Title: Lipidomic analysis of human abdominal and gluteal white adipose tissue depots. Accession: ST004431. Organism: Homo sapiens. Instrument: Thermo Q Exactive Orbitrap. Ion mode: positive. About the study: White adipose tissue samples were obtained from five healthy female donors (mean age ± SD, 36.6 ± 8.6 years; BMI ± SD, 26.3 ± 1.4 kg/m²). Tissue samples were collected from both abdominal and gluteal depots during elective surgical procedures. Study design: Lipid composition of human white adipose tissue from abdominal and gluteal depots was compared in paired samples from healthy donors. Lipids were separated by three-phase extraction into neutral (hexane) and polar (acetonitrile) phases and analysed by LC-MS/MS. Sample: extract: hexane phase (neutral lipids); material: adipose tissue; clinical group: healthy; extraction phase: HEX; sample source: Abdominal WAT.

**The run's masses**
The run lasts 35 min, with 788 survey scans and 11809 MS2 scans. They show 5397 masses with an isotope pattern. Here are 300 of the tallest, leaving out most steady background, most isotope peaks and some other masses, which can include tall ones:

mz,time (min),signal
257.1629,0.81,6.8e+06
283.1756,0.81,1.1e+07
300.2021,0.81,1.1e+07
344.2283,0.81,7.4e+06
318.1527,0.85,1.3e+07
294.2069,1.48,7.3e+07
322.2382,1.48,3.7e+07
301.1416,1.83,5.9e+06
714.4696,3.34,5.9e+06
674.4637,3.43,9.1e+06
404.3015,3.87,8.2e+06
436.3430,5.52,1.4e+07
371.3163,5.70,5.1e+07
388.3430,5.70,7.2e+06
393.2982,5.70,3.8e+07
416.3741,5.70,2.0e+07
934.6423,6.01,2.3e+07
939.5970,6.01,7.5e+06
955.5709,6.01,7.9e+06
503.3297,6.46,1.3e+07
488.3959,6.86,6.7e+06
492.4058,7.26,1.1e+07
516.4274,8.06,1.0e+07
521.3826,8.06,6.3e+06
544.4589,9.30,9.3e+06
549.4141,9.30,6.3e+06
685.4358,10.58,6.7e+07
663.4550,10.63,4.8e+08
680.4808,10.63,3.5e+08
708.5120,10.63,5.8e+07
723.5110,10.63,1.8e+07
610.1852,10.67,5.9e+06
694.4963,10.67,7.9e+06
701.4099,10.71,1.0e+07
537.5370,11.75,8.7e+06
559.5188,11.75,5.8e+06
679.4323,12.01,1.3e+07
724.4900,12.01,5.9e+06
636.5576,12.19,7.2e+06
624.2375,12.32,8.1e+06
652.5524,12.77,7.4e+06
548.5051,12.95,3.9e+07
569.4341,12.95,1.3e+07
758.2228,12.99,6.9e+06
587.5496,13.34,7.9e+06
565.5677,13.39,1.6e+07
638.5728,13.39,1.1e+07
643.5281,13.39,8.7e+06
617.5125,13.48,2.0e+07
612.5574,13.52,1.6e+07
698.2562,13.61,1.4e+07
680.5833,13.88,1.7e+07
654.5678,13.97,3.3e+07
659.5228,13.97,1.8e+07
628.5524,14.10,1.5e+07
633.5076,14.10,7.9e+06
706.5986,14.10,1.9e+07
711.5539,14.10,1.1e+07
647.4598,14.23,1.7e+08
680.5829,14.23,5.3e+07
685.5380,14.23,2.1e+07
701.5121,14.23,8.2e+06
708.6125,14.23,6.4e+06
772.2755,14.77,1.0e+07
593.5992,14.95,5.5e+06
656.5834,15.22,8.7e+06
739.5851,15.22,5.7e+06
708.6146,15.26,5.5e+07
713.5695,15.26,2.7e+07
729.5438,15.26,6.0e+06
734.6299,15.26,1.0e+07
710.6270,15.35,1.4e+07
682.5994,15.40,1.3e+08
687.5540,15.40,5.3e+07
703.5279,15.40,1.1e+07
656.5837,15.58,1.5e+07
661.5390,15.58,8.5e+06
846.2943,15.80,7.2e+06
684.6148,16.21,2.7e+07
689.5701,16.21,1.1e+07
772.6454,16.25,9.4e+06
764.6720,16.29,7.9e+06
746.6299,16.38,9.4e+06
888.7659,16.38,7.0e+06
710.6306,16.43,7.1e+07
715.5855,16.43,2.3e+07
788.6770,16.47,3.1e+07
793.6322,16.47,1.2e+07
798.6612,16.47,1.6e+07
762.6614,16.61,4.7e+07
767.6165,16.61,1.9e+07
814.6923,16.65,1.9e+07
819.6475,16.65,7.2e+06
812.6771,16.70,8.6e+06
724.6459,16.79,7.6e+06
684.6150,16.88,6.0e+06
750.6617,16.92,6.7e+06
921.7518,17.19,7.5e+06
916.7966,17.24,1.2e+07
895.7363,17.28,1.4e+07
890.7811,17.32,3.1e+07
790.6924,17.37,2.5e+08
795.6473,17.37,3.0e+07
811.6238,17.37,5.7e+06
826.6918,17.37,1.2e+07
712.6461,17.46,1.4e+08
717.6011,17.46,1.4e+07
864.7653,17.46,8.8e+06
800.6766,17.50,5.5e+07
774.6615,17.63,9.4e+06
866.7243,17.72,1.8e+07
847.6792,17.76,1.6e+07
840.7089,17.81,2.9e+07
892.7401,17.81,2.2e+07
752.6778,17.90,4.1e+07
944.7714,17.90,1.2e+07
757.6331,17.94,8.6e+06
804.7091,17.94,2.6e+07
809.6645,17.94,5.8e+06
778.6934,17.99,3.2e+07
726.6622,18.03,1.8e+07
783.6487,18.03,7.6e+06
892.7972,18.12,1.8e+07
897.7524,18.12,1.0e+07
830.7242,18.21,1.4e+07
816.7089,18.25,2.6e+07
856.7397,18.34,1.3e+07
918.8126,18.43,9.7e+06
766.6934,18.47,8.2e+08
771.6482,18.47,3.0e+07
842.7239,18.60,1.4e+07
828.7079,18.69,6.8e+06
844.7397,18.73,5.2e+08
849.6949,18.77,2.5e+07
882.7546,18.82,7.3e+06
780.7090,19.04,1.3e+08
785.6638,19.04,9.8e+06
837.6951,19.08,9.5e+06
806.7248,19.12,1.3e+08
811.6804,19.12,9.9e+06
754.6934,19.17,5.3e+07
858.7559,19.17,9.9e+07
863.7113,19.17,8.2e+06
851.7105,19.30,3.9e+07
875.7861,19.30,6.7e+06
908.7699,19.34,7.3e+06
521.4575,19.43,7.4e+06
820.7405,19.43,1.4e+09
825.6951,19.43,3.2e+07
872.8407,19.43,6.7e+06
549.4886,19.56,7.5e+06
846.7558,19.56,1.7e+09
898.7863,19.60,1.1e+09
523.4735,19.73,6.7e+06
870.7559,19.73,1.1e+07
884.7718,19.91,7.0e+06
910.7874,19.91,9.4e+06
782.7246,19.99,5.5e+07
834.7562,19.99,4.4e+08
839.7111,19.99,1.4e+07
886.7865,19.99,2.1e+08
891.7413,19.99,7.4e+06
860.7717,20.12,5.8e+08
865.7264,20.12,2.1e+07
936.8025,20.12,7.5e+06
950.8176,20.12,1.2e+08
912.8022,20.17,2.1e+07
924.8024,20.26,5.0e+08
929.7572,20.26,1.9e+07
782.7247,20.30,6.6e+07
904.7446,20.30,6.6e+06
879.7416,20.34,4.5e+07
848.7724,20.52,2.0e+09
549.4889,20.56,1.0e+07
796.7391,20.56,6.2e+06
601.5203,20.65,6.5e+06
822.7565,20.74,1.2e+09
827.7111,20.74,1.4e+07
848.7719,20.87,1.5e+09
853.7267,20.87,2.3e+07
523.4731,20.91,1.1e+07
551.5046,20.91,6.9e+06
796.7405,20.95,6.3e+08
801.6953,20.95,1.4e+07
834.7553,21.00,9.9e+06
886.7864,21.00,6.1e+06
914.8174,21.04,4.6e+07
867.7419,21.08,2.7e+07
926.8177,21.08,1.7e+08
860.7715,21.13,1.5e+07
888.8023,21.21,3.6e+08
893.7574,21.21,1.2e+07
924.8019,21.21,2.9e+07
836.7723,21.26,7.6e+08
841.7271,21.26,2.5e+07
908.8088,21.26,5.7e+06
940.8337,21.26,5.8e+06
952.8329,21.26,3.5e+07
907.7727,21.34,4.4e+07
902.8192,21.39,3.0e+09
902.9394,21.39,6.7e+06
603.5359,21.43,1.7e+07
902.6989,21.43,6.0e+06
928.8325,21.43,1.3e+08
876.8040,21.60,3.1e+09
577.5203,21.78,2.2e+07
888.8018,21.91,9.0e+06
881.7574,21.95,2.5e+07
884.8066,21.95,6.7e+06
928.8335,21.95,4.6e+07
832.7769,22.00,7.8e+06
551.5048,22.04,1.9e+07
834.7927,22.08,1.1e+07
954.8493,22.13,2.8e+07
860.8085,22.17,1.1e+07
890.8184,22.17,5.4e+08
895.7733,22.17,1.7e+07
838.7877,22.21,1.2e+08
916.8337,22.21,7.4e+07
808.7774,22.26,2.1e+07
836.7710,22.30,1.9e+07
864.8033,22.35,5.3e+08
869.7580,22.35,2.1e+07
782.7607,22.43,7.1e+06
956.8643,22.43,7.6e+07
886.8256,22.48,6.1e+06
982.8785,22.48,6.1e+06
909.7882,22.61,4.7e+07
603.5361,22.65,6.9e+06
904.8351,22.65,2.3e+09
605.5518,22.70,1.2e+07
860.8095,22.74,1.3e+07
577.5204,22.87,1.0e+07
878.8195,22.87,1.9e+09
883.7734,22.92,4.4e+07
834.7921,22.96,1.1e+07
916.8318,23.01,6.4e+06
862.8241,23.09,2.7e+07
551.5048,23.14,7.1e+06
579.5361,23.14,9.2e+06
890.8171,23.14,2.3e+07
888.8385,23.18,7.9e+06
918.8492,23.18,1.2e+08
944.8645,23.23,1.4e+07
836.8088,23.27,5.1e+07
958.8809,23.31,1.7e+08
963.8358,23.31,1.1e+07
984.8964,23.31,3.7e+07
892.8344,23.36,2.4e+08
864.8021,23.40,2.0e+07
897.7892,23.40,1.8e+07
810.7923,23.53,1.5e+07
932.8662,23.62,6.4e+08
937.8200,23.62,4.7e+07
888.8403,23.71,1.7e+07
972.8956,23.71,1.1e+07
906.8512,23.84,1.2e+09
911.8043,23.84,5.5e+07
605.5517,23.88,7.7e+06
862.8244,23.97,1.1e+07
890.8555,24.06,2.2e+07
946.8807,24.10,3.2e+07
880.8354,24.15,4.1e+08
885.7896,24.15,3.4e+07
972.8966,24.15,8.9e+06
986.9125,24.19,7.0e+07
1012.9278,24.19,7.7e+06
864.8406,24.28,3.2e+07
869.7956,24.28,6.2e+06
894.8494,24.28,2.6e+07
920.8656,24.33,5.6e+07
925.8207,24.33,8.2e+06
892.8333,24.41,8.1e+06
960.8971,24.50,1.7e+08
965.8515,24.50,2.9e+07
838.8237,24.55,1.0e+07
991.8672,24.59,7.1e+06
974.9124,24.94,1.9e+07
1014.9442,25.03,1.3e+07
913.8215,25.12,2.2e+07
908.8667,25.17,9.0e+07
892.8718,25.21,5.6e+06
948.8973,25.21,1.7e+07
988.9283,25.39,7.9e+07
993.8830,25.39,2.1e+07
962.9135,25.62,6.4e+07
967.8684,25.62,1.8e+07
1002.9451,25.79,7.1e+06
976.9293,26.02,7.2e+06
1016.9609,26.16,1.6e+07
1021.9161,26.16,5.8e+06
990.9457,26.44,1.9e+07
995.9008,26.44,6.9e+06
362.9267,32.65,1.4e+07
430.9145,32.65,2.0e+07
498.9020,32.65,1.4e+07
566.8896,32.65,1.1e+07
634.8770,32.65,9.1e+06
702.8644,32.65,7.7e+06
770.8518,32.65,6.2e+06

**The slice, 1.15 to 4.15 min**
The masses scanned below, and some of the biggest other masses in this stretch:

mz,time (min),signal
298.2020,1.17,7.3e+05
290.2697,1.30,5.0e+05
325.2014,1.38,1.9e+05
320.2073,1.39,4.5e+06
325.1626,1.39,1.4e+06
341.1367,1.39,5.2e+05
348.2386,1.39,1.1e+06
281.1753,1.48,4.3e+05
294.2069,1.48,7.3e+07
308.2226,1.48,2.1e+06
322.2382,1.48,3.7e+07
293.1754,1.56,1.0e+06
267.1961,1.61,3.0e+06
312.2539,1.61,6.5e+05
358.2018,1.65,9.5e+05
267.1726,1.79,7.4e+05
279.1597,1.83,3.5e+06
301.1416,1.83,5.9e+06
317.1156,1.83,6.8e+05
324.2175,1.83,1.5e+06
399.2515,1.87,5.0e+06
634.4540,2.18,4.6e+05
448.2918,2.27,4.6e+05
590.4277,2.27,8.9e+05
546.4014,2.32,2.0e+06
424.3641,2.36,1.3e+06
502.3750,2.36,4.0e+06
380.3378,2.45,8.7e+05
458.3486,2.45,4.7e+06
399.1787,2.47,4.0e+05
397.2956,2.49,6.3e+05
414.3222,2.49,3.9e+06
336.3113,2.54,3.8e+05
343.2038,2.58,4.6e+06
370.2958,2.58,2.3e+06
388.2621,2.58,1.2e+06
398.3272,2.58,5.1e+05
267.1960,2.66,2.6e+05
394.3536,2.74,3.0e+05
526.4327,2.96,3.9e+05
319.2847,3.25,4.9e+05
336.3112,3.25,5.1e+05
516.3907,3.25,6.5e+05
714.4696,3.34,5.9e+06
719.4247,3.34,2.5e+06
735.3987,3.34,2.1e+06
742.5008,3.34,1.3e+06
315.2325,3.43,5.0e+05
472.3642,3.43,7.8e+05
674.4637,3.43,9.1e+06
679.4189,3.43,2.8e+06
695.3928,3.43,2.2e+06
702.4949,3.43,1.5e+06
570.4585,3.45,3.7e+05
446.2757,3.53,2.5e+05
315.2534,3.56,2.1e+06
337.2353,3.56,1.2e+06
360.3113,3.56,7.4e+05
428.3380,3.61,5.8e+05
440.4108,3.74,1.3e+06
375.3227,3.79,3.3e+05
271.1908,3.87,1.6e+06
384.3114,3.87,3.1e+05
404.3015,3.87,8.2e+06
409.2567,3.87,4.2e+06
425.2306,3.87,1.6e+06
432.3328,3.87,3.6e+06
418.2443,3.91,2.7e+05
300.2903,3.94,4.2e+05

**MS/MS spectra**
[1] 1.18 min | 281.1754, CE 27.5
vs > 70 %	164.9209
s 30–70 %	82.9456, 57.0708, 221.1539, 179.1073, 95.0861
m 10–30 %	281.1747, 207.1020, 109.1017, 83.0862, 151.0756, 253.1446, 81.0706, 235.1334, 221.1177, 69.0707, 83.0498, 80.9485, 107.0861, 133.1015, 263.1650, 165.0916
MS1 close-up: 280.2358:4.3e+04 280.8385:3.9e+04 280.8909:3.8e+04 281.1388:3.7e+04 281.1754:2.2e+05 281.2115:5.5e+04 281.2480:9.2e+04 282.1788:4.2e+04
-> C16H25O4+; most likely C16H24O4 as [M+H]+. No structure assigned. The spectrum may be mixed.
Peak assignments:
- m/z 57.0708 C4H9+
- m/z 69.0707 C5H9+
- m/z 81.0706 C6H9+
- m/z 83.0498 C5H7O+
- m/z 83.0862 C6H11+
- m/z 95.0861 C7H11+
- m/z 107.0861 C8H11+
- m/z 109.1017 C8H13+
- m/z 133.1015 C10H13+
- m/z 151.0756 C9H11O2+
- m/z 165.0916 C10H13O2+
- m/z 179.1073 C11H15O2+
- m/z 207.1020 C12H15O3+
- m/z 221.1177 C13H17O3+
- m/z 221.1539 C14H21O2+
- m/z 235.1334 C14H19O3+
- m/z 253.1446 C14H21O4+
- m/z 263.1650 C16H23O3+
- m/z 281.1747 C16H25O4+ precursor

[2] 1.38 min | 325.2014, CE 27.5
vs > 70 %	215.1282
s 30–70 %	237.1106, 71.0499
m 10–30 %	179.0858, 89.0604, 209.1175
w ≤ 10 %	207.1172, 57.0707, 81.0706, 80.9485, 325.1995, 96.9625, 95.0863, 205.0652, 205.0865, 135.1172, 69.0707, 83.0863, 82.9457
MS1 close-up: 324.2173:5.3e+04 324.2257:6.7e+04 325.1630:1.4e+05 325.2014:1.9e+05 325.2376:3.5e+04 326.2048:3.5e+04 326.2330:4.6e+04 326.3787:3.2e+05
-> C18H29O5+; most likely C18H28O5 as [M+H]+. No structure assigned. This scan alone may not settle the call. The spectrum may be mixed.
Peak assignments:
- m/z 57.0707 C4H9+
- m/z 71.0499 C4H7O+
- m/z 81.0706 C6H9+
- m/z 207.1172 C16H15+
- m/z 209.1175 C12H17O3+
- m/z 215.1282 C11H19O4+
- m/z 325.1995 C18H29O5+ precursor

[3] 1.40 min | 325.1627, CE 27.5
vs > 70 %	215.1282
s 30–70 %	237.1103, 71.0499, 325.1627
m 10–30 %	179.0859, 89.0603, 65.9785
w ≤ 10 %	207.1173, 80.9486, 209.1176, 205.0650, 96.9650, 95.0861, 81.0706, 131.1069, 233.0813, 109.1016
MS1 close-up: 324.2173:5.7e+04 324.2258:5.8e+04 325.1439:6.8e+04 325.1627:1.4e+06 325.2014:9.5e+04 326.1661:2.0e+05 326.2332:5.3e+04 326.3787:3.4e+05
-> Likely Tributyrin (C4:0), CCCC(=O)OCC(COC(=O)CCC)OC(=O)CCC (C15H26O6, [M+Na]+).
Chance of each structure for C15H26O6 [M+Na]+:
- Tributyrin (C4:0), CCCC(=O)OCC(COC(=O)CCC)OC(=O)CCC, p=0.83
- 1,1-di(butanoyloxy)propyl butanoate, CCCC(=O)OC(CC)(OC(=O)CCC)OC(=O)CCC, p=0.04
- 2,3-bis(2-methylpropanoyloxy)propyl 2-methylpropanoate, CC(C)C(=O)OCC(COC(=O)C(C)C)OC(=O)C(C)C, p=0.03
- none of these, p=0.10
Peak assignments:
- m/z 71.0499 C4H7O+ (piece *C(=O)CCC)
- m/z 89.0603 C4H9O2+ (piece *OC(=O)CCC)
- m/z 209.1176 C12H17O3+
- m/z 215.1282 C11H19O4+
- m/z 237.1103 C11H18NaO4+
- m/z 325.1627 C15H26NaO6+ precursor

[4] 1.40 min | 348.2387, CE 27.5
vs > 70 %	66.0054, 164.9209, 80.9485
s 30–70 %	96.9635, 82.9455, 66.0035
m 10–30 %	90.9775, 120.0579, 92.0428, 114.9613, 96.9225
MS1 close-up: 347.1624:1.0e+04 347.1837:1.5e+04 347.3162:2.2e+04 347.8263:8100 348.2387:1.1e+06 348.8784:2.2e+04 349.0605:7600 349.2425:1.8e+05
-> Tentative composition C17H34NO6+. This spectrum alone may not be enough to confirm it. Some main peaks are unassigned, so the spectrum may be mixed.

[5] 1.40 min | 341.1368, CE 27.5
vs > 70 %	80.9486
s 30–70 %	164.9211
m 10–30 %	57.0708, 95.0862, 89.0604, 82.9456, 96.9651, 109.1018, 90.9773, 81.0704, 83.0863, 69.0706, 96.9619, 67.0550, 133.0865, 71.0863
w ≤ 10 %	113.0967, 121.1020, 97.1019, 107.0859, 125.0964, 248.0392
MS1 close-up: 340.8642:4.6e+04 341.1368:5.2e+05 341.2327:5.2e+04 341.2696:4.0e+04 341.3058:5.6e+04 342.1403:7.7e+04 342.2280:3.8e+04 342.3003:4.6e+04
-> Elutes with scan 3, and the two masses fit one molecule, C15H26O6, as [M+Na]+ there and [M+K]+ here. The ion is then C15H26KO6+.

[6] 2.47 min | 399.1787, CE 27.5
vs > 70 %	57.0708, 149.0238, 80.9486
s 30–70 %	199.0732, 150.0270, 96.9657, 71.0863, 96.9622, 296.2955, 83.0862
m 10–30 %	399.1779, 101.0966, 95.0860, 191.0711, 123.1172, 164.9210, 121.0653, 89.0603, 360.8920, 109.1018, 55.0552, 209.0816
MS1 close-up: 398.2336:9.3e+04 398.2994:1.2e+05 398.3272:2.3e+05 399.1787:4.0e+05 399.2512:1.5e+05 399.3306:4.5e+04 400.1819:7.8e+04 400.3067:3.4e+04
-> Likely Tributyl citrate, CCCCOC(=O)CC(O)(CC(=O)OCCCC)C(=O)OCCCC (C18H32O7, [M+K]+). Class: Carboxylic acids and derivatives. Another ion of the same compound would help confirm this.
Peak assignments:
- m/z 55.0552 C4H7+
- m/z 57.0708 C4H9+ (piece *CCCC)
- m/z 71.0863 C5H11+
- m/z 83.0862 C6H11+
- m/z 89.0603 C4H9O2+
- m/z 95.0860 C7H11+
- m/z 101.0966 C6H13O+
- m/z 109.1018 C8H13+
- m/z 121.0653 C8H9O+
- m/z 149.0238 C8H5O3+
- m/z 191.0711 C11H11O3+
- m/z 199.0732 C8H16KO3+
- m/z 209.0816 C11H13O4+
- m/z 399.1779 C18H32KO7+ precursor

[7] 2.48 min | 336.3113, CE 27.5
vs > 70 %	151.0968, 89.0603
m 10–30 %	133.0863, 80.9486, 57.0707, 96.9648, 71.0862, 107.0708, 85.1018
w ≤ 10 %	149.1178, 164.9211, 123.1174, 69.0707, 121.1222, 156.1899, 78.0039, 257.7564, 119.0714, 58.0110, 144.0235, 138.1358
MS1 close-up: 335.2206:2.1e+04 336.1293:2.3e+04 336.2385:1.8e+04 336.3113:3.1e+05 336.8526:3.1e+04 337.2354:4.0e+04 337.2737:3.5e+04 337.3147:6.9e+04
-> Triethylene Glycol Monododecyl Ether, CCCCCCCCCCCCOCCOCCOCCO or a close isomer (C18H38O4, [M+NH4]+).
Chance of each structure for C18H38O4 [M+NH4]+:
- Triethylene Glycol Monododecyl Ether, CCCCCCCCCCCCOCCOCCOCCO, p=0.43
- none of these, p=0.57
Peak assignments:
- m/z 57.0707 C4H9+
- m/z 69.0707 C5H9+
- m/z 71.0862 C5H11+
- m/z 85.1018 C6H13+
- m/z 107.0708 C4H11O3+
- m/z 151.0968 C6H15O4+

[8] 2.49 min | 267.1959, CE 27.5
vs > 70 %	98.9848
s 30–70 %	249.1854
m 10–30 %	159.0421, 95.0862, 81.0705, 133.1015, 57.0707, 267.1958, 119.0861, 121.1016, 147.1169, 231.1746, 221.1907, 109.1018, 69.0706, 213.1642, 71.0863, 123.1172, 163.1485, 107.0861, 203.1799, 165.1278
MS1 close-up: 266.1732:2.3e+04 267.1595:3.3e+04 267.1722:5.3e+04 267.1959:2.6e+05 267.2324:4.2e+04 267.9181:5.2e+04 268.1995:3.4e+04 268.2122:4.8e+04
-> Composition C16H27O3+; not identified further.
Peak assignments:
- m/z 57.0707 C4H9+
- m/z 69.0706 C5H9+
- m/z 71.0863 C5H11+
- m/z 81.0705 C6H9+
- m/z 95.0862 C7H11+
- m/z 107.0861 C8H11+
- m/z 109.1018 C8H13+
- m/z 119.0861 C9H11+
- m/z 133.1015 C10H13+
- m/z 147.1169 C11H15+
- m/z 163.1485 C12H19+
- m/z 165.1278 C11H17O+
- m/z 203.1799 C15H23+
- m/z 213.1642 C16H21+
- m/z 221.1907 C15H25O+
- m/z 231.1746 C16H23O+
- m/z 249.1854 C16H25O2+
- m/z 267.1958 C16H27O3+ precursor

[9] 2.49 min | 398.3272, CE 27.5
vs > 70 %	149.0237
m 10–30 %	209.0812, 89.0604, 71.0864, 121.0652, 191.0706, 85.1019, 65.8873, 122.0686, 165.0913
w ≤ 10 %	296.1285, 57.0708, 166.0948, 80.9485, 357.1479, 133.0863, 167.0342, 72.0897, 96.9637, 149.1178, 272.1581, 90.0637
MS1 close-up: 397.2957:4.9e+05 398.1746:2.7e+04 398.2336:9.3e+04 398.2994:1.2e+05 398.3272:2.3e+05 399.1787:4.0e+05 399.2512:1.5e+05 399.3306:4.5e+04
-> C23H44NO4+; most likely C23H40O4 as [M+NH4]+. No structure assigned. The spectrum may be mixed.

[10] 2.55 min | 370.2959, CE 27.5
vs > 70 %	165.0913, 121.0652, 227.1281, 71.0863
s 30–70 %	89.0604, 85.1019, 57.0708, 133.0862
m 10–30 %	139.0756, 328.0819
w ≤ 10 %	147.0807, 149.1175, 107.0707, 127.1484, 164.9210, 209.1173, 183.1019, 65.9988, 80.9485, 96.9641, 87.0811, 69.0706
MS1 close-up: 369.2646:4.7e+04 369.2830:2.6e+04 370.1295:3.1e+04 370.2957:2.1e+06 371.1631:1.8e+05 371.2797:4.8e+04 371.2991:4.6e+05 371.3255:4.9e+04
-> C21H40NO4+; most likely C21H36O4 as [M+NH4]+. No structure assigned.
Peak assignments:
- m/z 57.0708 C4H9+
- m/z 71.0863 C5H11+
- m/z 85.1019 C6H13+
- m/z 107.0707 C4H11O3+
- m/z 121.0652 C8H9O+
- m/z 127.1484 C9H19+
- m/z 139.0756 C8H11O2+
- m/z 147.0807 C10H11O+
- m/z 165.0913 C10H13O2+
- m/z 183.1019 C10H15O3+
- m/z 227.1281 C12H19O4+

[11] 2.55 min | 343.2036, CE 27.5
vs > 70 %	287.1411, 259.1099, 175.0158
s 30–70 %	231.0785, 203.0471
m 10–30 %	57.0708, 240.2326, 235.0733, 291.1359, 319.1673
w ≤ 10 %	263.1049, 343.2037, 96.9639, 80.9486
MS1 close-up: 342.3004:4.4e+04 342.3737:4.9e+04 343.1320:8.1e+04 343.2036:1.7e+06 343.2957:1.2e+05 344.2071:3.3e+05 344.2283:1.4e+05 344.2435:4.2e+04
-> C18H32O4P+; most likely C18H31O4P as [M+H]+. No structure assigned.
Chance of each structure for C18H31O4P [M+H]+:
- (2,4-ditert-butylphenyl) diethyl phosphate, CCOP(=O)(OCC)Oc1ccc(C(C)(C)C)cc1C(C)(C)C, p=0.33
- 2,6-ditert-butyl-4-diethoxyphosphorylphenol, CCOP(=O)(OCC)c1cc(C(C)(C)C)c(O)c(C(C)(C)C)c1, p=0.13
- none of these, p=0.54
Peak assignments:
- m/z 57.0708 C4H9+
- m/z 175.0158 C6H8O4P+
- m/z 203.0471 C8H12O4P+
- m/z 231.0785 C10H16O4P+
- m/z 259.1099 C12H20O4P+
- m/z 287.1411 C14H24O4P+
- m/z 343.2037 C18H32O4P+ precursor

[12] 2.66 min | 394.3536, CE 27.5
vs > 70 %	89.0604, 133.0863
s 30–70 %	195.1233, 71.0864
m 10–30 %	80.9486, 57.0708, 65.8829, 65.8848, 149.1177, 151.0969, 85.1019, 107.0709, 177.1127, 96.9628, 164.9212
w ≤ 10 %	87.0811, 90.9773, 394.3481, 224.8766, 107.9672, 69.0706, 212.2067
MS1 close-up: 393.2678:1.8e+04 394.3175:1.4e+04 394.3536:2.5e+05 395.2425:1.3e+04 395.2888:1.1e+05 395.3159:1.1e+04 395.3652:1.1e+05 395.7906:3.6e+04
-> C21H48NO5+; most likely C21H44O5 as [M+NH4]+. No structure assigned.
Peak assignments:
- m/z 57.0708 C4H9+
- m/z 69.0706 C5H9+
- m/z 71.0864 C5H11+
- m/z 85.1019 C6H13+
- m/z 87.0811 C5H11O+
- m/z 107.0709 C4H11O3+
- m/z 151.0969 C6H15O4+
- m/z 195.1233 C8H19O5+

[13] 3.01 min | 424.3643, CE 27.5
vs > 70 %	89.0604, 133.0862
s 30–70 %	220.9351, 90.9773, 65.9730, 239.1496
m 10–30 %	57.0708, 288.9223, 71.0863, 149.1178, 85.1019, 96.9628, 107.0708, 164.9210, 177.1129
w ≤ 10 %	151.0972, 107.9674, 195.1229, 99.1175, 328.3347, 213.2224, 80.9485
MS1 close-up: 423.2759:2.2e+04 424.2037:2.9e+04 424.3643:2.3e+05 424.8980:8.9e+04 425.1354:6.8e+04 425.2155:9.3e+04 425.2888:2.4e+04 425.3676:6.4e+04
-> Laureth-5, CCCCCCCCCCCCOCCOCCOCCOCCOCCO or a close isomer (C22H46O6, [M+NH4]+). Class: Organooxygen compounds.
Chance of each structure for C22H46O6 [M+NH4]+:
- Laureth-5, CCCCCCCCCCCCOCCOCCOCCOCCOCCO, p=0.30
- CCCCCCCCCCC(C)OCCOCCOCCOCCOCCO, p=0.11
- none of these, p=0.59
Peak assignments:
- m/z 57.0708 C4H9+
- m/z 71.0863 C5H11+
- m/z 85.1019 C6H13+
- m/z 99.1175 C7H15+
- m/z 107.0708 C4H11O3+
- m/z 151.0972 C6H15O4+
- m/z 195.1229 C8H19O5+
- m/z 213.2224 C14H29O+
- m/z 239.1496 C10H23O6+

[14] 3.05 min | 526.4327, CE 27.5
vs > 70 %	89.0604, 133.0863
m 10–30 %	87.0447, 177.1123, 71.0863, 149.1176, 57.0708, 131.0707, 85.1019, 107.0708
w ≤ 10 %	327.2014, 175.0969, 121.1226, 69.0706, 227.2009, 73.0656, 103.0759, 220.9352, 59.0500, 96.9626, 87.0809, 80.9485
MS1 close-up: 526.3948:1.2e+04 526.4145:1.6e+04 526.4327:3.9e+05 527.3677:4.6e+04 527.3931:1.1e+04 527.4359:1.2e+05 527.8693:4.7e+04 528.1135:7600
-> C27H60NO8+; most likely C27H56O8 as [M+NH4]+. No structure assigned. Class: Organooxygen compounds.
Chance of each structure for C27H56O8 [M+NH4]+:
- CCCCCCCCCCCCCOCCOCCOCCOCCOCCOCCOCCO, p=0.30
- CC(C)CCCCCCCCCCOCCOCCOCCOCCOCCOCCOCCO, p=0.07
- none of these, p=0.63
Peak assignments:
- m/z 57.0708 C4H9+
- m/z 59.0500 C3H7O+
- m/z 69.0706 C5H9+
- m/z 71.0863 C5H11+
- m/z 73.0656 C4H9O+
- m/z 85.1019 C6H13+
- m/z 87.0447 C4H7O2+
- m/z 103.0759 C5H11O2+
- m/z 107.0708 C4H11O3+
- m/z 131.0707 C6H11O3+
- m/z 175.0969 C8H15O4+
- m/z 227.2009 C14H27O2+

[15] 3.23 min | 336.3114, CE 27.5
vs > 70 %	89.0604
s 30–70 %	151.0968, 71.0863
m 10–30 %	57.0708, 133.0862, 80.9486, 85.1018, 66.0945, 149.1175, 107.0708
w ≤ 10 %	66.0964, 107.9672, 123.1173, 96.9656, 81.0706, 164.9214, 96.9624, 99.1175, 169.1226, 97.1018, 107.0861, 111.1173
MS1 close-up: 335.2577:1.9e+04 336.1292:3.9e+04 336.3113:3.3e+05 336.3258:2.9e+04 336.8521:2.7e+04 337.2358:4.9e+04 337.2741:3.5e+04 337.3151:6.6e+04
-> Triethylene Glycol Monododecyl Ether, CCCCCCCCCCCCOCCOCCOCCO or a close isomer (C18H38O4, [M+NH4]+). Class: Organooxygen compounds.
Chance of each structure for C18H38O4 [M+NH4]+:
- Triethylene Glycol Monododecyl Ether, CCCCCCCCCCCCOCCOCCOCCO, p=0.35
- none of these, p=0.65
Peak assignments:
- m/z 57.0708 C4H9+
- m/z 71.0863 C5H11+
- m/z 81.0706 C6H9+
- m/z 85.1018 C6H13+
- m/z 97.1018 C7H13+
- m/z 99.1175 C7H15+
- m/z 107.0708 C4H11O3+
- m/z 107.0861 C8H11+
- m/z 111.1173 C8H15+
- m/z 151.0968 C6H15O4+
- m/z 169.1226 C10H17O2+

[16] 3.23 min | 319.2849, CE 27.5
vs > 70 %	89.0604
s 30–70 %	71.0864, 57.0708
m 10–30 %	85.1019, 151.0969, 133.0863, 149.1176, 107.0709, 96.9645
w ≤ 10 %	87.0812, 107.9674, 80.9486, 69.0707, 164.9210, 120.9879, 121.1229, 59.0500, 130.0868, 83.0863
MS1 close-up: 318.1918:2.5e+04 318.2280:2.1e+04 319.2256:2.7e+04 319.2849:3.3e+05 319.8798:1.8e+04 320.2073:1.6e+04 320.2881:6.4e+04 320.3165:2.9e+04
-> Comes out with scan 15, and together they fit one molecule, C18H38O4, as [M+NH4]+ there and [M+H]+ here. Formula C18H38O4, ion [M+H]+. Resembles Triethylene Glycol Monododecyl Ether (C(CC)CCCCCCCCCOCCOCCOCCO) but not peak for peak; possibly an isomer. Branching and double-bond position are not determined by this spectrum.
Peak assignments:
- m/z 57.0708 C4H9+
- m/z 71.0864 C5H11+
- m/z 85.1019 C6H13+
- m/z 107.0709 C4H11O3+
- m/z 151.0969 C6H15O4+

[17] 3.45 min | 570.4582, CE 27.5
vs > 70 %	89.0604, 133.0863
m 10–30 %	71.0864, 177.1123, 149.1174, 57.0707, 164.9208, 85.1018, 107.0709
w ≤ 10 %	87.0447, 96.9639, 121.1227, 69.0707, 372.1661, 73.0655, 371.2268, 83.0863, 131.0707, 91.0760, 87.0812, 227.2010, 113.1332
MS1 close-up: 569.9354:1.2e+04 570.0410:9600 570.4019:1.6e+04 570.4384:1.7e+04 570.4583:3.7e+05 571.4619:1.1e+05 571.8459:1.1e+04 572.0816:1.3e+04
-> C29H64NO9+; most likely C29H60O9 as [M+NH4]+. No structure assigned.
Chance of each structure for C29H60O9 [M+NH4]+:
- CCCCCCCCCCCCCOCCOCCOCCOCCOCCOCCOCCOCCO, p=0.13
- CCCCCCCCCCCC(C)OCCOCCOCCOCCOCCOCCOCCOCCO, p=0.10
- CCCCCCCCCCOCCOCCOCCOCCOCCOCCOCCOCCOC(C)C, p=0.05
- CC(C)CCCCCCCCCCOCCOCCOCCOCCOCCOCCOCCOCCO, p=0.03
- none of these, p=0.69
Peak assignments:
- m/z 57.0707 C4H9+
- m/z 69.0707 C5H9+
- m/z 71.0864 C5H11+
- m/z 73.0655 C4H9O+
- m/z 83.0863 C6H11+
- m/z 85.1018 C6H13+
- m/z 87.0447 C4H7O2+
- m/z 89.0604 C4H9O2+
- m/z 107.0709 C4H11O3+
- m/z 131.0707 C6H11O3+
- m/z 133.0863 C6H13O3+
- m/z 177.1123 C8H17O4+

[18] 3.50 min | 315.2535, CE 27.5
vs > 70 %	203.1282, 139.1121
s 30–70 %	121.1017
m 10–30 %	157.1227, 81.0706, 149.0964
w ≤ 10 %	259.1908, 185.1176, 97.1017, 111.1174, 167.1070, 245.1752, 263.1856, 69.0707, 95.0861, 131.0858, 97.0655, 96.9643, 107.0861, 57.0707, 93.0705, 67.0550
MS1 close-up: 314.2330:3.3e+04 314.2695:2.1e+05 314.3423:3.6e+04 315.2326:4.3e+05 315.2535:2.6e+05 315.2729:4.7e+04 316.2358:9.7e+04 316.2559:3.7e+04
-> Dibutyl sebacate, C18H34O4, [M+H]+, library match (level 2). SMILES CCCCOC(=O)CCCCCCCCC(=O)OCCCC.
Peak assignments:
- m/z 57.0707 C4H9+ (piece *CCCC)
- m/z 67.0550 C5H7+
- m/z 69.0707 C5H9+
- m/z 81.0706 C6H9+
- m/z 93.0705 C7H9+
- m/z 95.0861 C7H11+
- m/z 97.0655 C6H9O+
- m/z 97.1017 C7H13+
- m/z 107.0861 C8H11+
- m/z 111.1174 C8H15+
- m/z 131.0858 C10H11+
- m/z 139.1121 C9H15O+
- m/z 149.0964 C10H13O+
- m/z 157.1227 C9H17O2+ (piece *CCCCC(=O)OCCCC)
- m/z 167.1070 C10H15O2+
- m/z 185.1176 C10H17O3+
- m/z 203.1282 C10H19O4+
- m/z 259.1908 C14H27O4+ (piece *OC(=O)CCCCCCCCC(=O)OCCCC)

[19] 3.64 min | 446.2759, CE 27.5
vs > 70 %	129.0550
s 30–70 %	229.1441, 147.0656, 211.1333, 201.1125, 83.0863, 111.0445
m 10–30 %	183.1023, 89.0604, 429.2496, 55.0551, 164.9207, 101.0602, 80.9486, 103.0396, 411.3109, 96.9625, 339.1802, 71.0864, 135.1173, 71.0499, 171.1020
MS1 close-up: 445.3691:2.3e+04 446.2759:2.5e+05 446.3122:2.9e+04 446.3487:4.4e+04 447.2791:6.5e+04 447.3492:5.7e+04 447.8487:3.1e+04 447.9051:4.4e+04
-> C22H40NO8+; most likely C22H36O8 as [M+NH4]+. No structure assigned.
Chance of each structure for C22H36O8 [M+NH4]+:
- O=C1CCCCC(=O)OCCCCOC(=O)CCCCC(=O)OCCCCCCO1 (in silico), p=0.09
- CC1(C)COC(=O)CCCCC(=O)OCC(C)(C)COC(=O)CCCCC(=O)OC1, p=0.04
- O=C1CCCCCCC(=O)OCCCCOC(=O)CCCCC(=O)OCCCCO1 (in silico), p=0.03
- none of these, p=0.84
Peak assignments:
- m/z 55.0551 C4H7+
- m/z 71.0499 C4H7O+
- m/z 71.0864 C5H11+
- m/z 83.0863 C6H11+
- m/z 89.0604 C4H9O2+
- m/z 101.0602 C5H9O2+
- m/z 103.0396 C4H7O3+
- m/z 111.0445 C6H7O2+
- m/z 129.0550 C6H9O3+
- m/z 147.0656 C6H11O4+
- m/z 171.1020 C9H15O3+
- m/z 183.1023 C10H15O3+
- m/z 201.1125 C10H17O4+
- m/z 211.1333 C12H19O3+
- m/z 229.1441 C12H21O4+
- m/z 429.2496 C22H37O8+

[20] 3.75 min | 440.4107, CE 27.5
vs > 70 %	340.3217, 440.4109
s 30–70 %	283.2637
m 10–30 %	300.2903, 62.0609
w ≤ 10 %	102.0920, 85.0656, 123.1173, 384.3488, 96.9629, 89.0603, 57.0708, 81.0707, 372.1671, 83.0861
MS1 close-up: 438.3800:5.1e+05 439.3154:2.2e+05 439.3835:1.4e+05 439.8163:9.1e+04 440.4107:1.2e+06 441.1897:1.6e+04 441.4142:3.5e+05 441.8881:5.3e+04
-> C27H54NO3+; most likely C27H53NO3 as [M+H]+. No structure assigned. Class: Fatty Acyls.
Chance of each structure for C27H53NO3 [M+H]+:
- CCCCCCCCCCCCCCCC(=O)OCCN1C(C)(C)CC(O)CC1(C)C (in silico), p=0.20
- none of these, p=0.80
Peak assignments:
- m/z 62.0609 C2H8NO+
- m/z 85.0656 C5H9O+
- m/z 102.0920 C5H12NO+
- m/z 283.2637 C18H35O2+
- m/z 300.2903 C18H38NO2+
- m/z 340.3217 C21H42NO2+
- m/z 440.4109 C27H54NO3+ precursor

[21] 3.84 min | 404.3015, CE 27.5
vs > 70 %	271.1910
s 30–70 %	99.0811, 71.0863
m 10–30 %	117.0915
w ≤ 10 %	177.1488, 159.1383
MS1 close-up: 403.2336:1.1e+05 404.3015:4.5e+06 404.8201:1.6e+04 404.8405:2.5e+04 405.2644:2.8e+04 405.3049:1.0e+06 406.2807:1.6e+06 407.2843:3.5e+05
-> Composition C21H42NO6+; not identified further.
Peak assignments:
- m/z 71.0863 C5H11+
- m/z 99.0811 C6H11O+
- m/z 117.0915 C6H13O2+
- m/z 271.1910 C15H27O4+

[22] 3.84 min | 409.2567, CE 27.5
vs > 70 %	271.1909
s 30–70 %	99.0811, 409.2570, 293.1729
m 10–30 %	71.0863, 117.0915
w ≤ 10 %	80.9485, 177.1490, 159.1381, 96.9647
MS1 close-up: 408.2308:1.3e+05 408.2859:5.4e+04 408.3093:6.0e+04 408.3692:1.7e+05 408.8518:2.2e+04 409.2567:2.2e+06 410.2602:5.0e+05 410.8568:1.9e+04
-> Elutes with scan 21, and the two masses fit one molecule, C21H38O6, as [M+NH4]+ there and [M+Na]+ here. Likely Tricaproin (C6:0), CCCCCC(=O)OCC(COC(=O)CCCCC)OC(=O)CCCCC (C21H38O6, [M+Na]+). Class: Glycerolipids.
Chance of each structure for C21H38O6 [M+Na]+:
- Tricaproin (C6:0), CCCCCC(=O)OCC(COC(=O)CCCCC)OC(=O)CCCCC, p=0.71
- 2,3-bis(2-methylpentanoyloxy)propyl 2-methylpentanoate, CCCC(C)C(=O)OCC(COC(=O)C(C)CCC)OC(=O)C(C)CCC, p=0.04
- 2,3-bis(2-ethylbutanoyloxy)propyl 2-ethylbutanoate, CCC(CC)C(=O)OCC(COC(=O)C(CC)CC)OC(=O)C(CC)CC, p=0.04
- none of these, p=0.21
Peak assignments:
- m/z 71.0863 C5H11+ (piece *CCCCC)
- m/z 99.0811 C6H11O+ (piece *C(=O)CCCCC)
- m/z 117.0915 C6H13O2+ (piece *OC(=O)CCCCC)
- m/z 271.1909 C15H27O4+
- m/z 293.1729 C15H26NaO4+
- m/z 409.2570 C21H38NaO6+ precursor

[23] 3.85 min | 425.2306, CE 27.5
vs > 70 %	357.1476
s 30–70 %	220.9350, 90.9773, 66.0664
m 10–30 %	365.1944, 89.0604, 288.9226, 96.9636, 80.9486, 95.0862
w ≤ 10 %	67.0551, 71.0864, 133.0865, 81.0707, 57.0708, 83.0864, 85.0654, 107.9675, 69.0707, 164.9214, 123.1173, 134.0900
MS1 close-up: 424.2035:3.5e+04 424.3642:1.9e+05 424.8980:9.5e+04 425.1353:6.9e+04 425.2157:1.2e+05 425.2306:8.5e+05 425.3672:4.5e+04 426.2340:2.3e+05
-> Appears at about the same time as scan 22, and the two masses fit one molecule, C21H38O6, as [M+Na]+ there and [M+K]+ here. That would make the ion C21H38KO6+.

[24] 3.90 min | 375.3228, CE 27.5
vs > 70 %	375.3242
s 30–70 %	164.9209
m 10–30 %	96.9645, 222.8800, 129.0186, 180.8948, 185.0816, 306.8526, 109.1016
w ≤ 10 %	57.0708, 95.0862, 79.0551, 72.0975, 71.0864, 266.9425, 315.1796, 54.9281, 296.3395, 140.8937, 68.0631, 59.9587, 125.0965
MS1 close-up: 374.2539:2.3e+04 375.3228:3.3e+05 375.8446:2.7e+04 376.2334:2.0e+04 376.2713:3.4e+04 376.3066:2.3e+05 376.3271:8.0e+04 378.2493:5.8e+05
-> Tentative composition C20H43N2O4+. Another ion of the same compound would help confirm this.

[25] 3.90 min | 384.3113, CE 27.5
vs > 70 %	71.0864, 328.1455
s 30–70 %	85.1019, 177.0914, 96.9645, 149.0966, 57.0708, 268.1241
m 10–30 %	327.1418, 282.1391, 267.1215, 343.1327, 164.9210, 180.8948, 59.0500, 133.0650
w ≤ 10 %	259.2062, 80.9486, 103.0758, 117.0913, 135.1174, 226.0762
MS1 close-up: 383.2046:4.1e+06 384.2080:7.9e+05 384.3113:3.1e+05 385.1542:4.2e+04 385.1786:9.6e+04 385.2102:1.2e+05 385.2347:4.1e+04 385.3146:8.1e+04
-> Tentative composition C22H42NO4+. This spectrum alone may not be enough to confirm it. The spectrum may be mixed.
Peak assignments:
- m/z 57.0708 C4H9+
- m/z 59.0500 C3H7O+
- m/z 71.0864 C5H11+
- m/z 85.1019 C6H13+
- m/z 103.0758 C5H11O2+
- m/z 117.0913 C6H13O2+
- m/z 133.0650 C9H9O+
- m/z 149.0966 C10H13O+
- m/z 177.0914 C11H13O2+

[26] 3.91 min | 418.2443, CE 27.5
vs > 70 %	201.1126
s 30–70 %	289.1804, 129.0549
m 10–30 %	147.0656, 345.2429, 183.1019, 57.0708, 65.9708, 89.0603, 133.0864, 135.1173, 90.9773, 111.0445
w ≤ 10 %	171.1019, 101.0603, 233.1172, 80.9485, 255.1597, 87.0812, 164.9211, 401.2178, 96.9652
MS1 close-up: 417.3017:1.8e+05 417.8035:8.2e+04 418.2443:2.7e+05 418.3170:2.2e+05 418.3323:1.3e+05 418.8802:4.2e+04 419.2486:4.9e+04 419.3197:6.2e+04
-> Composition C20H36NO8+; not identified further.
Peak assignments:
- m/z 57.0708 C4H9+
- m/z 87.0812 C5H11O+
- m/z 89.0603 C4H9O2+
- m/z 101.0603 C5H9O2+
- m/z 111.0445 C6H7O2+
- m/z 129.0549 C6H9O3+
- m/z 133.0864 C6H13O3+
- m/z 147.0656 C6H11O4+
- m/z 171.1019 C9H15O3+
- m/z 183.1019 C10H15O3+
- m/z 201.1126 C10H17O4+
- m/z 255.1597 C14H23O4+
- m/z 289.1804 C18H25O3+
- m/z 401.2178 C20H33O8+

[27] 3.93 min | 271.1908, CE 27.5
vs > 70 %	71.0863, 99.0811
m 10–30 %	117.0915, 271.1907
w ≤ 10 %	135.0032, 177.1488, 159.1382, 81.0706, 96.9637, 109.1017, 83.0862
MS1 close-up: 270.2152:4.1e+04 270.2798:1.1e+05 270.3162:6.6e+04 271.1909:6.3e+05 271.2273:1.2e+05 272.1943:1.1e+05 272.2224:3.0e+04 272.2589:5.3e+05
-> Comes out with scan 22, whose fragments include this mass, so it may be a piece formed before the scan. Going by this scan only: Composition C15H27O4+; not identified further.
Chance of each structure:
- 2,3-dihexanoyl-glycerol, CCCCCC(=O)OCC(CO)OC(=O)CCCCC as [M+H-H2O]+, p=0.12
- 3-hexanoyloxyprop-2-enyl hexanoate, CCCCCC(=O)OC=CCOC(=O)CCCCC as [M+H]+, p=0.09
- none of these, p=0.79
Peak assignments:
- m/z 71.0863 C5H11+
- m/z 99.0811 C6H11O+
- m/z 117.0915 C6H13O2+
- m/z 159.1382 C9H19O2+
- m/z 177.1488 C9H21O3+
- m/z 271.1907 C15H27O4+ precursor

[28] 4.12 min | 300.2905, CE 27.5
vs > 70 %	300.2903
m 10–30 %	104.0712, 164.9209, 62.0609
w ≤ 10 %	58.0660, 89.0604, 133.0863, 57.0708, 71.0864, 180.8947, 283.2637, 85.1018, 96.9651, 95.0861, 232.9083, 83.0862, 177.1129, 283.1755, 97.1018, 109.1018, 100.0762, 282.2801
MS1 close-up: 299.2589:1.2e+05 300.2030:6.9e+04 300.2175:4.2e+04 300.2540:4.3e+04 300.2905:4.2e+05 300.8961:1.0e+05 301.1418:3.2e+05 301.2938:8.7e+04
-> Level 3: NAE 16:0 | C18H37NO2 | [M+H]+.
Peak assignments:
- m/z 57.0708 C4H9+
- m/z 58.0660 C3H8N+
- m/z 62.0609 C2H8NO+
- m/z 71.0864 C5H11+
- m/z 83.0862 C6H11+
- m/z 85.1018 C6H13+
- m/z 95.0861 C7H11+
- m/z 97.1018 C7H13+
- m/z 100.0762 C5H10NO+
- m/z 104.0712 C4H10NO2+
- m/z 109.1018 C8H13+
- m/z 282.2801 C18H36NO+
- m/z 283.2637 C18H35O2+
- m/z 300.2903 C18H38NO2+ precursor

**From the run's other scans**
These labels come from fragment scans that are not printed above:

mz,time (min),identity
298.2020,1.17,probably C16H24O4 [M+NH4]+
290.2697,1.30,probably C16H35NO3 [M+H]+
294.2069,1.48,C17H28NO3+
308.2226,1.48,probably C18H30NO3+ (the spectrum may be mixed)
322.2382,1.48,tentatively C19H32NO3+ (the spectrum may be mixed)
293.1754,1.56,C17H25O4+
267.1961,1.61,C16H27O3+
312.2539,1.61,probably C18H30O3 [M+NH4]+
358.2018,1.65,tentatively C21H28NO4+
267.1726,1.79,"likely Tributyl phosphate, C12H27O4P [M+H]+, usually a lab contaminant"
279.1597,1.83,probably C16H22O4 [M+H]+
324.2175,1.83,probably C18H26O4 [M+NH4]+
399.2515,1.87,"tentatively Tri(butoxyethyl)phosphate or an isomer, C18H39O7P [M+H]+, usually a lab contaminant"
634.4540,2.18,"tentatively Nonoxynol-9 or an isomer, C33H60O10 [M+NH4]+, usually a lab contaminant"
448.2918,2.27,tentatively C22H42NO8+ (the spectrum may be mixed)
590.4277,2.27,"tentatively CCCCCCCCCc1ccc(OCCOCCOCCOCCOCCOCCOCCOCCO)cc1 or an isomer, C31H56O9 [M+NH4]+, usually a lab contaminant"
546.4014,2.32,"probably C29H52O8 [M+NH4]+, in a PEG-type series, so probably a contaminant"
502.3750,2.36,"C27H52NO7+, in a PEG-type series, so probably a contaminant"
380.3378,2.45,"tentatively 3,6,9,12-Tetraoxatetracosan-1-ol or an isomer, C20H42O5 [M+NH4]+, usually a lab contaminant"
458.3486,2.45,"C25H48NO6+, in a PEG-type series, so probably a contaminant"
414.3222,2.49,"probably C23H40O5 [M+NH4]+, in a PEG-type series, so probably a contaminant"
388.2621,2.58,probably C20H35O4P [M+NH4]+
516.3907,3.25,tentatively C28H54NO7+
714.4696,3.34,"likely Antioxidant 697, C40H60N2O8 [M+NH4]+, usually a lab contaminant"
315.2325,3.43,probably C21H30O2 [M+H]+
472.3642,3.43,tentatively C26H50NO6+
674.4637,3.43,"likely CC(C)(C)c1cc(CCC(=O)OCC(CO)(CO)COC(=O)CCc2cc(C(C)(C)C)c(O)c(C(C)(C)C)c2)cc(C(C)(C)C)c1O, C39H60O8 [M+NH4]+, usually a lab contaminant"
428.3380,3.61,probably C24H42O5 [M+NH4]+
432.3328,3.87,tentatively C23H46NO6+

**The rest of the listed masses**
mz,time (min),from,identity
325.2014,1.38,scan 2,probably C18H28O5 [M+H]+ (the spectrum may be mixed)
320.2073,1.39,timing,probably [M+NH4]+ of the molecule that gives 325.1626 (likely Tributyrin (C4:0))
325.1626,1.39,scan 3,"likely Tributyrin (C4:0), C15H26O6 [M+Na]+"
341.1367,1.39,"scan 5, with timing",probably [M+K]+ of the molecule that gives 325.1626 (likely Tributyrin (C4:0))
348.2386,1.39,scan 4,tentatively C17H34NO6+ (the spectrum may be mixed)
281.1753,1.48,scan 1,probably C16H24O4 [M+H]+ (the spectrum may be mixed)
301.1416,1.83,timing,probably [M+Na]+ of the molecule that gives 279.1597 (C16H22O4)
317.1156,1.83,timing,probably [M+K]+ of the molecule that gives 279.1597 (C16H22O4)
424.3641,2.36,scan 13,"Laureth-5 or an isomer, C22H46O6 [M+NH4]+, usually a lab contaminant"
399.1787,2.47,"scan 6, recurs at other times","likely Tributyl citrate, C18H32O7 [M+K]+, usually a lab contaminant (perhaps background, or a peak's tail)"
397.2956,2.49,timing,"probably [M+H]+ of the molecule that gives 414.3222 (C23H40O5), in a PEG-type series, so probably a contaminant"
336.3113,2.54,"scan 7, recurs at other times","Triethylene Glycol Monododecyl Ether or an isomer, C18H38O4 [M+NH4]+, usually a lab contaminant (perhaps background, or a peak's tail)"
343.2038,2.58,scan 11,probably C18H31O4P [M+H]+
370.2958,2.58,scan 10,"probably C21H36O4 [M+NH4]+, in a PEG-type series, so probably a contaminant"
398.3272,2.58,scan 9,probably C23H40O4 [M+NH4]+ (the spectrum may be mixed)
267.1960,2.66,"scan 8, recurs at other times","C16H27O3+ (perhaps background, or a peak's tail)"
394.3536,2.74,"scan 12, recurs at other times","probably C21H44O5 [M+NH4]+ (perhaps background, or a peak's tail)"
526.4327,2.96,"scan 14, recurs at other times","probably C27H56O8 [M+NH4]+ (perhaps background, or a peak's tail)"
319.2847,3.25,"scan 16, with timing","probably [M+H]+ of the molecule that gives 336.3112 (Triethylene Glycol Monododecyl Ether or an isomer), usually a lab contaminant"
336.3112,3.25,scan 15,"Triethylene Glycol Monododecyl Ether or an isomer, C18H38O4 [M+NH4]+, usually a lab contaminant"
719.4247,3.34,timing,"probably [M+Na]+ of the molecule that gives 714.4696 (likely Antioxidant 697), usually a lab contaminant"
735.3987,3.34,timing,"probably [M+K]+ of the molecule that gives 714.4696 (likely Antioxidant 697), usually a lab contaminant"
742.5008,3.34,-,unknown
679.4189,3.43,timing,"probably [M+Na]+ of the molecule that gives 674.4637 (C39H60O8), usually a lab contaminant"
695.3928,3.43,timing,"probably [M+K]+ of the molecule that gives 674.4637 (C39H60O8), usually a lab contaminant"
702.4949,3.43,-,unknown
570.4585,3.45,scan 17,probably C29H60O9 [M+NH4]+
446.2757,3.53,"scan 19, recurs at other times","probably C22H36O8 [M+NH4]+ (perhaps background, or a peak's tail)"
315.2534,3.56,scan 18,"putatively Dibutyl sebacate, C18H34O4 [M+H]+, usually a lab contaminant"
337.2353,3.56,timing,"probably [M+Na]+ of the molecule that gives 315.2534 (putatively Dibutyl sebacate), usually a lab contaminant"
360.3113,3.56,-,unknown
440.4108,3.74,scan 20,probably C27H53NO3 [M+H]+
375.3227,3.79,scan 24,tentatively C20H43N2O4+
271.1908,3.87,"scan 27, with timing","C15H27O4+, probably an in-source fragment of the molecule that gives 409.2567 (likely Tricaproin (C6:0)), often an added standard"
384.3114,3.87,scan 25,tentatively C22H42NO4+ (the spectrum may be mixed)
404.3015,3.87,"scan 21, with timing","probably [M+NH4]+ of the molecule that gives 409.2567 (likely Tricaproin (C6:0)), often an added standard"
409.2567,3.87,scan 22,"likely Tricaproin (C6:0), C21H38O6 [M+Na]+, often an added standard"
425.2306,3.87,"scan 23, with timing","probably [M+K]+ of the molecule that gives 409.2567 (likely Tricaproin (C6:0)), often an added standard"
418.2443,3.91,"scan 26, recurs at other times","C20H36NO8+ (perhaps background, or a peak's tail)"
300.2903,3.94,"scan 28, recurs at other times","NAE 16:0, C18H37NO2 [M+H]+ (perhaps background, or a peak's tail)"

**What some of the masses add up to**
- At 1.39 min, 3 masses probably come from one molecule, likely Tributyrin (C4:0) (C15H26O6): 325.1626 [M+Na]+, 320.2073 [M+NH4]+ and 341.1367 [M+K]+.
- At 1.83 min, 3 masses probably come from one molecule, C16H22O4: 279.1597 [M+H]+, 301.1416 [M+Na]+ and 317.1156 [M+K]+.
- At 2.49 min, 2 masses probably come from one molecule, C23H40O5, in a PEG-type series, so probably a contaminant: 414.3222 [M+NH4]+ and 397.2956 [M+H]+.
- At 3.25 min, 2 masses probably come from one molecule, Triethylene Glycol Monododecyl Ether or an isomer (C18H38O4), usually a lab contaminant: 336.3112 [M+NH4]+ and 319.2847 [M+H]+.
- At 3.34 min, 3 masses probably come from one molecule, likely Antioxidant 697 (C40H60N2O8), usually a lab contaminant: 714.4696 [M+NH4]+, 719.4247 [M+Na]+ and 735.3987 [M+K]+.
- At 3.43 min, 3 masses probably come from one molecule, likely CC(C)(C)c1cc(CCC(=O)OCC(CO)(CO)COC(=O)CCc2cc(C(C)(C)C)c(O)c(C(C)(C)C)c2)cc(C(C)(C)C)c1O (C39H60O8), usually a lab contaminant: 674.4637 [M+NH4]+, 679.4189 [M+Na]+ and 695.3928 [M+K]+.
- At 3.56 min, 2 masses probably come from one molecule, putatively Dibutyl sebacate (C18H34O4), usually a lab contaminant: 315.2534 [M+H]+ and 337.2353 [M+Na]+.
- At 3.87 min, 4 masses probably come from one molecule, likely Tricaproin (C6:0) (C21H38O6), often an added standard: 409.2567 [M+Na]+, 404.3015 [M+NH4]+, 425.2306 [M+K]+ and 271.1908 fragment.